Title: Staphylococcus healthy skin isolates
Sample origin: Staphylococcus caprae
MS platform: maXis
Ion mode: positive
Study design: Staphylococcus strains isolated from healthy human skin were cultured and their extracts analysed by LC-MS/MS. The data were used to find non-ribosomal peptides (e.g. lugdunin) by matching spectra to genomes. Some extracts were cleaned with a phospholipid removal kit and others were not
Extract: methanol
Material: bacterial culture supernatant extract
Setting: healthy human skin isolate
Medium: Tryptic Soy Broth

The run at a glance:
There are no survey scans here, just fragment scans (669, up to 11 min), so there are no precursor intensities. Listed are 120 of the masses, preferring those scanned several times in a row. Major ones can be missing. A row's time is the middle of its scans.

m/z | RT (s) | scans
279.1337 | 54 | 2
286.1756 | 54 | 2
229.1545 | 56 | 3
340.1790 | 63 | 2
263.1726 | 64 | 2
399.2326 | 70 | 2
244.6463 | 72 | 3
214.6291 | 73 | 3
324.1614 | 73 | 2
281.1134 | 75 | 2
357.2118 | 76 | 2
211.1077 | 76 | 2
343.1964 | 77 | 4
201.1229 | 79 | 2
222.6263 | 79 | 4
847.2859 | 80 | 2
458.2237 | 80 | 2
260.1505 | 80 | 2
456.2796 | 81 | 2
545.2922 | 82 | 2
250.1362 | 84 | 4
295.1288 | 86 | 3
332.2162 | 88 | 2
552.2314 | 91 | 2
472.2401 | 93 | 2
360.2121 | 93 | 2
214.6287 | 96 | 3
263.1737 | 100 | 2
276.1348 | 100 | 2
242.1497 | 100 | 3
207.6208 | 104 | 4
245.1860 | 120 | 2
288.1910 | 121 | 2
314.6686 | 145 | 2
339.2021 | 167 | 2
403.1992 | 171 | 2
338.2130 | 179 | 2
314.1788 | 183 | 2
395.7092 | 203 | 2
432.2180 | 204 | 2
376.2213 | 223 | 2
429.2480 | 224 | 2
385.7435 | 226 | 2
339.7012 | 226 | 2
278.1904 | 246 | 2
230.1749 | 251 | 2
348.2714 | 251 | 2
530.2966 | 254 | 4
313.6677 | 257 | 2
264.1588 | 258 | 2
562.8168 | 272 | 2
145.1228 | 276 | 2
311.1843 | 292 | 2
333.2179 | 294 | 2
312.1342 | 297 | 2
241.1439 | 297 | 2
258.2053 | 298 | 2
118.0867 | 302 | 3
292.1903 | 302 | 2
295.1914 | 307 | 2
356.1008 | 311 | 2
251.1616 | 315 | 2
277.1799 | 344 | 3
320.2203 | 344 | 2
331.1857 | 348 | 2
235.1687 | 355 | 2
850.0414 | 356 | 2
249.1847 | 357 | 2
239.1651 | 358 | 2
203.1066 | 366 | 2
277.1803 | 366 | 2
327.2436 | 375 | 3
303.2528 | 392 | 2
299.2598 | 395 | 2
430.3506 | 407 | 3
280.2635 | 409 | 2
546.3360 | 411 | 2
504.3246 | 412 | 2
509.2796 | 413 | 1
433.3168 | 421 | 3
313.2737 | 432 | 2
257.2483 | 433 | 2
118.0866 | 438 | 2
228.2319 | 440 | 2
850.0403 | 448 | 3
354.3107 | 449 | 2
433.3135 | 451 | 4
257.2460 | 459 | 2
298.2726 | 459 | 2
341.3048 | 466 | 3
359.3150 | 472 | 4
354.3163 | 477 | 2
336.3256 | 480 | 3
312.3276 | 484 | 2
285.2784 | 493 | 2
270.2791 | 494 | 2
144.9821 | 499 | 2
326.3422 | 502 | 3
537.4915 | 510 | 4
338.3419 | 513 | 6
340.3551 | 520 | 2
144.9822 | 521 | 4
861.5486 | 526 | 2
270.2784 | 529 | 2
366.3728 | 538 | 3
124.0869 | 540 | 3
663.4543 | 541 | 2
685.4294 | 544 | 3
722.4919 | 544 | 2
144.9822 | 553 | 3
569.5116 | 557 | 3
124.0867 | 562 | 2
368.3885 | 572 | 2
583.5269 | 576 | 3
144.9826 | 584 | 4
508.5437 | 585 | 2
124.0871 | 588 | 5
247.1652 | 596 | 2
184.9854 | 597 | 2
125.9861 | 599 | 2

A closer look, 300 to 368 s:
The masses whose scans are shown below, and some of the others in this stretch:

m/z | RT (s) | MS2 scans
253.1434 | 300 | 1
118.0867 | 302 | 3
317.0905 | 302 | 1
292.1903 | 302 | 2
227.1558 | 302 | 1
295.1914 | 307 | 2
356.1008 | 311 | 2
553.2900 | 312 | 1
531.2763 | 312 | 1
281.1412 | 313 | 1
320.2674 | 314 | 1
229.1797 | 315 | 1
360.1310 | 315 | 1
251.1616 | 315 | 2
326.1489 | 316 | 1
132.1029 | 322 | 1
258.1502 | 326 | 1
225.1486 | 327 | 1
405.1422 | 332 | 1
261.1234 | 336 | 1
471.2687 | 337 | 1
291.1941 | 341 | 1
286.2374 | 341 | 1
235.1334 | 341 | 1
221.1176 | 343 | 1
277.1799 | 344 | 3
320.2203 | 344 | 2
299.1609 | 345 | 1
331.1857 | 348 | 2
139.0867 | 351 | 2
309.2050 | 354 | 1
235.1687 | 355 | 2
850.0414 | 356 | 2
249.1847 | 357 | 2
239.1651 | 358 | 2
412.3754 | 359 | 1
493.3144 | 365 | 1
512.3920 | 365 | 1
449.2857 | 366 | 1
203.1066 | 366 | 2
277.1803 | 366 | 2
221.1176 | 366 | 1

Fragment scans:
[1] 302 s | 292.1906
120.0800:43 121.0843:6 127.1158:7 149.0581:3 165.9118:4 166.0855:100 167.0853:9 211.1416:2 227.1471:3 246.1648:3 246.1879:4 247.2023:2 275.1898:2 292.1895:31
Characteristic ions: 120.0800 phenylalanine immonium. [M+H]+ of C17H25NO3. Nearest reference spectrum Phe-C8:0, CCCCCCCC(=O)NC(Cc1ccccc1)C(=O)O; the fit is partial, so an isomer is as likely.

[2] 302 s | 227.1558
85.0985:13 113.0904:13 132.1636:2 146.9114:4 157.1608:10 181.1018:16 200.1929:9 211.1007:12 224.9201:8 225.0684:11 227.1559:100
Tentative composition C15H19N2+. This scan alone may not settle the call.

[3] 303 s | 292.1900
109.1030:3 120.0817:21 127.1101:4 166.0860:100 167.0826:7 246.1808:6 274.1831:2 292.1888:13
Peaks explained: 166.0860 C9H12NO2+, 120.0817 C8H10N+. [M+H]+ of C17H25NO3; best candidate, uncertain: Phe-C8:0, CCCCCCCC(=O)NC(Cc1ccccc1)C(=O)O. (p = 0.53).
Structure candidates for C17H25NO3 [M+H]+, most likely first: Phe-C8:0, CCCCCCCC(=O)NC(Cc1ccccc1)C(=O)O: 0.53 | other: 0.47

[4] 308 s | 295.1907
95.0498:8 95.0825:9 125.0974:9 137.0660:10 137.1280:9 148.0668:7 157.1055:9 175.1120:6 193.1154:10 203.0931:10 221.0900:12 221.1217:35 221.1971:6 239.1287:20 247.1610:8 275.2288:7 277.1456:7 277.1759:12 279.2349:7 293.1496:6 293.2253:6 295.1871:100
Ion formula C17H27O4+; adduct and structure open. This scan alone may not settle the call.

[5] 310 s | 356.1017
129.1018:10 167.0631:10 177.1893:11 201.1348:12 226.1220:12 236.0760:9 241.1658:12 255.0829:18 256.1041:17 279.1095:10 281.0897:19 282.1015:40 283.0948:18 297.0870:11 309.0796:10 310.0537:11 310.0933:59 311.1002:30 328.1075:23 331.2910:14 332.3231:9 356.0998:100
Ion formula C21H14N3O3+; adduct and structure open. This scan alone may not settle the call.

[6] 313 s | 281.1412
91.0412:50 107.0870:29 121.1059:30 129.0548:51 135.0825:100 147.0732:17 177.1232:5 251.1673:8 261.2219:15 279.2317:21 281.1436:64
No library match. No confident formula. Mass differences fit C6H10O4 to 135.0825. By mass alone: 107.0870 C8H11+.

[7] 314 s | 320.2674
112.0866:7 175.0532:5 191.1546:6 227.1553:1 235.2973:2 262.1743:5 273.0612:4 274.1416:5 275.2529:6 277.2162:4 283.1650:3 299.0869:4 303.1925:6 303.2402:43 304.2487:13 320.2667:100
C19H34N3O+; most likely C19H33N3O as [M+H]+. No structure assigned. (p = 0.90).
Structure candidates for C19H33N3O [M+H]+, most likely first: CC(C)CC(CCN(C(C)C)C(C)C)(C(N)=O)c1ccccn1: 0.23 | 3-tetradecylpyrazine-2-carboxamide, CCCCCCCCCCCCCCc1nccnc1C(N)=O: 0.06 | other: 0.71

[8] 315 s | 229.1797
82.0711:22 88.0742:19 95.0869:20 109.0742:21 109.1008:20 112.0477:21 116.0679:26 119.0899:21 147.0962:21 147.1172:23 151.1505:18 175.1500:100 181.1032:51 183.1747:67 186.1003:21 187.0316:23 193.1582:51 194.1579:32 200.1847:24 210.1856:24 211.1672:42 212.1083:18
Fragments: 211.1672 C13H23O2+, 193.1582 C13H21O+, 183.1747 C12H23O+, 175.1500 C13H19+, 147.1172 C11H15+, 95.0869 C7H11+. Tentative composition C13H25O3+. Much of the strong signal is not assigned to this ion.

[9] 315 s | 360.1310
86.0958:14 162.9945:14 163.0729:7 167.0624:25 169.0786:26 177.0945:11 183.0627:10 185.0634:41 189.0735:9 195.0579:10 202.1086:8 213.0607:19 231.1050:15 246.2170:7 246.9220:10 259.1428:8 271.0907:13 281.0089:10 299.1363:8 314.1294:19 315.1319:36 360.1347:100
Tentative composition C21H18N3O3+. This scan alone may not settle the call. Much of the strong signal is not assigned to this ion.

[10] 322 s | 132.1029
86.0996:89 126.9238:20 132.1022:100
Tentative composition C6H14NO2+. This scan alone may not settle the call.

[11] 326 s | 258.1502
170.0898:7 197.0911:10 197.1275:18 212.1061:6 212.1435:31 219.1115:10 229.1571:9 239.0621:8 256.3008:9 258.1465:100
Tentative composition C16H20NO2+. This scan alone may not settle the call.

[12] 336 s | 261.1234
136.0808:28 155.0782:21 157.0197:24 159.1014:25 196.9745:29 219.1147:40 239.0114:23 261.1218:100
Tentative composition C14H17N2O3+.

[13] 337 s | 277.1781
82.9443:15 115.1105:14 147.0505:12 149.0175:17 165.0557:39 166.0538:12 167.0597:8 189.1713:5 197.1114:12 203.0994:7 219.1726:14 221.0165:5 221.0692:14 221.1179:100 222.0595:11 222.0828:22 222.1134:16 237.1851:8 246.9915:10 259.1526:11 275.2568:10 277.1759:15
Tentative composition C17H25O3+. This scan alone may not settle the call. (p = 0.78)

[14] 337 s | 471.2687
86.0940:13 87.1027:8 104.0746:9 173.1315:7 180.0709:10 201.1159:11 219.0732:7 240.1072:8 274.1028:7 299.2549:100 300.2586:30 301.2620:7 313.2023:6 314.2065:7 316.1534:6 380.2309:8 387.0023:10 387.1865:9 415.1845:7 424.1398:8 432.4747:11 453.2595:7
A weak lead: LPG 15:0, C21H43O9P, [M+H]+. This scan alone may not settle the call. (p = 0.69)

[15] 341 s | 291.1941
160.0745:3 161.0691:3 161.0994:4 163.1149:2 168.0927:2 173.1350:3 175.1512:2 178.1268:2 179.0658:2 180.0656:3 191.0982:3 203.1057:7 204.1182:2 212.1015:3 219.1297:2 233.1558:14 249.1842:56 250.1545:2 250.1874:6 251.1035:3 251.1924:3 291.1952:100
Ion formula C18H27O3+; adduct and structure open. This scan alone may not settle the call. (p = 0.92).
Structure candidates for C18H26O3 [M+H]+, most likely first: Octinoxate, CCCCC(CC)COC(=O)C=Cc1ccc(OC)cc1: 0.12 | COc1cc(C)c(OC(C)=O)c2c1C(C)CCC2C(C)C: 0.03 | other: 0.85

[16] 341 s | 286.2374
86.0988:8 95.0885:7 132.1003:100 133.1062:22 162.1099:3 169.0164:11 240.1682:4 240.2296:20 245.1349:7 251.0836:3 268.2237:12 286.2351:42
C16H32NO3+; most likely C16H31NO3 as [M+H]+. No structure assigned. This scan alone may not settle the call. (p = 0.88).
Structure candidates for C16H31NO3 [M+H]+, most likely first: 2-(decanoylamino)hexanoic acid, CCCCCCCCCC(=O)NC(CCCC)C(=O)O: 0.24 | Leu-C10:0, CCCCCCCCCC(=O)NC(CC(C)C)C(=O)O: 0.11 | 2-(decanoylamino)-3-methylpentanoic acid, CCCCCCCCCC(=O)NC(C(=O)O)C(C)CC (in silico): 0.05 | other: 0.60

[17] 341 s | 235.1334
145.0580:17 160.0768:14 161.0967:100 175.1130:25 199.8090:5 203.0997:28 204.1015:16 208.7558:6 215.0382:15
C14H19O3+; most likely C14H18O3 as [M+H]+. No structure assigned. This scan alone may not settle the call. (p = 0.79)

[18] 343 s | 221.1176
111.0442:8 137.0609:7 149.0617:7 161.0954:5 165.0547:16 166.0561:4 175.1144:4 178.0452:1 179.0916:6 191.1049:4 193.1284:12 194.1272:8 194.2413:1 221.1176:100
Peaks explained: 191.1049 C12H15O2+, 165.0547 C9H9O3+, 161.0954 C11H13O+, 137.0609 C8H9O2+, 111.0442 C6H7O2+. Tentative composition C13H17O3+.

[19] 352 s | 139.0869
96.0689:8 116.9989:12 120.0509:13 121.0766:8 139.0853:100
Ion formula C7H11N2O+; adduct and structure open. This scan alone may not settle the call.

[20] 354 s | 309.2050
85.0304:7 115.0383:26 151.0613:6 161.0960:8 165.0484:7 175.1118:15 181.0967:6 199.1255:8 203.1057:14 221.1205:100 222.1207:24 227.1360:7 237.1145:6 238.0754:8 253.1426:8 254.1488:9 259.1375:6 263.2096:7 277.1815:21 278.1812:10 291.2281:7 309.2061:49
Tentative composition C18H29O4+. This scan alone may not settle the call. Much of the strong signal is not assigned to this ion.

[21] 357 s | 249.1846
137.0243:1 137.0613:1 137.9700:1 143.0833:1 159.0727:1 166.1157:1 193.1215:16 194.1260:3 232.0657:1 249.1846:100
C16H25O2+; most likely C16H24O2 as [M+H]+. No structure assigned. This scan alone may not settle the call. (p = 0.78)

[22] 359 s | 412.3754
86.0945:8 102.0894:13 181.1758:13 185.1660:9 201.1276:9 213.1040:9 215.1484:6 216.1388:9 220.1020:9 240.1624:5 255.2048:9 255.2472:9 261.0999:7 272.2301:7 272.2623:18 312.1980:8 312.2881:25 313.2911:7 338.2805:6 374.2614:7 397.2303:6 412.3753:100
Ion formula C25H50NO3+; adduct and structure open. This scan alone may not settle the call.

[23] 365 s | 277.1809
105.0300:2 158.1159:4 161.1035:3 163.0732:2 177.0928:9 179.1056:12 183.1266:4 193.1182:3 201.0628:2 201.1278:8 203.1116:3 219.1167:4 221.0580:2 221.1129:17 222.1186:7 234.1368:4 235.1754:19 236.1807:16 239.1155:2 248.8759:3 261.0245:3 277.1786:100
Tentative composition C17H25O3+. This scan alone may not settle the call.

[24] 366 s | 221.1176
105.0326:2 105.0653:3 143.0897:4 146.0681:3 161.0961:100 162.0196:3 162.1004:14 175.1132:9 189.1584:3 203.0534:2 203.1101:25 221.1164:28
Ion formula C13H17O3+; adduct and structure open. This scan alone may not settle the call. (p = 0.96)

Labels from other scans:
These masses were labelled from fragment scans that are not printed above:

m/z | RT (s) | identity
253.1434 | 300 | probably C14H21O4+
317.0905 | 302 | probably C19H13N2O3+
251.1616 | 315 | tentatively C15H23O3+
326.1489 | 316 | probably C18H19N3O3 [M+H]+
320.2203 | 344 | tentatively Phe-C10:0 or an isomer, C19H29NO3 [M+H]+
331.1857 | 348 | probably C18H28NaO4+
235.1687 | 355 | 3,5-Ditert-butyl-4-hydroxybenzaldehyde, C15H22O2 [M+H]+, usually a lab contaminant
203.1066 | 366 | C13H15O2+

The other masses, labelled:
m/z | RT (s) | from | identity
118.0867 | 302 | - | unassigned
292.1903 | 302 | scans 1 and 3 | tentatively Phe-C8:0 or an isomer, C17H25NO3 [M+H]+
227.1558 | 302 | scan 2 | tentatively C15H19N2+
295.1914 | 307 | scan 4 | probably C17H27O4+
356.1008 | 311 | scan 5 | probably C21H14N3O3+
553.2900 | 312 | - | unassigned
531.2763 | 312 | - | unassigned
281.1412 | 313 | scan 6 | unassigned
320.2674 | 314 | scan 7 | probably C19H33N3O [M+H]+
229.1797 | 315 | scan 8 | tentatively C13H25O3+ (the spectrum may be mixed)
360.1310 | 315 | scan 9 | tentatively C21H18N3O3+ (the spectrum may be mixed)
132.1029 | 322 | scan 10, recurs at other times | tentatively C6H14NO2+ (perhaps background, or a peak's tail)
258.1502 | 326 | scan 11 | tentatively C16H20NO2+
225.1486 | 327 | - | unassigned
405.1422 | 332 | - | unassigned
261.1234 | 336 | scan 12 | tentatively C14H17N2O3+
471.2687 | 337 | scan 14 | tentatively LPG 15:0, C21H43O9P [M+H]+
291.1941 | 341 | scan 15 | probably C18H27O3+
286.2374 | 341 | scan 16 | probably C16H31NO3 [M+H]+
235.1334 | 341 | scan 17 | probably C14H18O3 [M+H]+
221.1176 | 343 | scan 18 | tentatively C13H17O3+
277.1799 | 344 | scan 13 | tentatively C17H25O3+
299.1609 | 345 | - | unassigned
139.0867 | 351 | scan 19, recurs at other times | probably C7H11N2O+ (perhaps background, or a peak's tail)
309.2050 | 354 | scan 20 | tentatively C18H29O4+ (the spectrum may be mixed)
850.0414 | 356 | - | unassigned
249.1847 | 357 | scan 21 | probably C16H24O2 [M+H]+
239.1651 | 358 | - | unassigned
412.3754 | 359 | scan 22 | probably C25H50NO3+
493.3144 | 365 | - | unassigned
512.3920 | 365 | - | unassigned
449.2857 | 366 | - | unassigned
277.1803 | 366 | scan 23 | tentatively C17H25O3+
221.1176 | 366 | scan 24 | probably C13H17O3+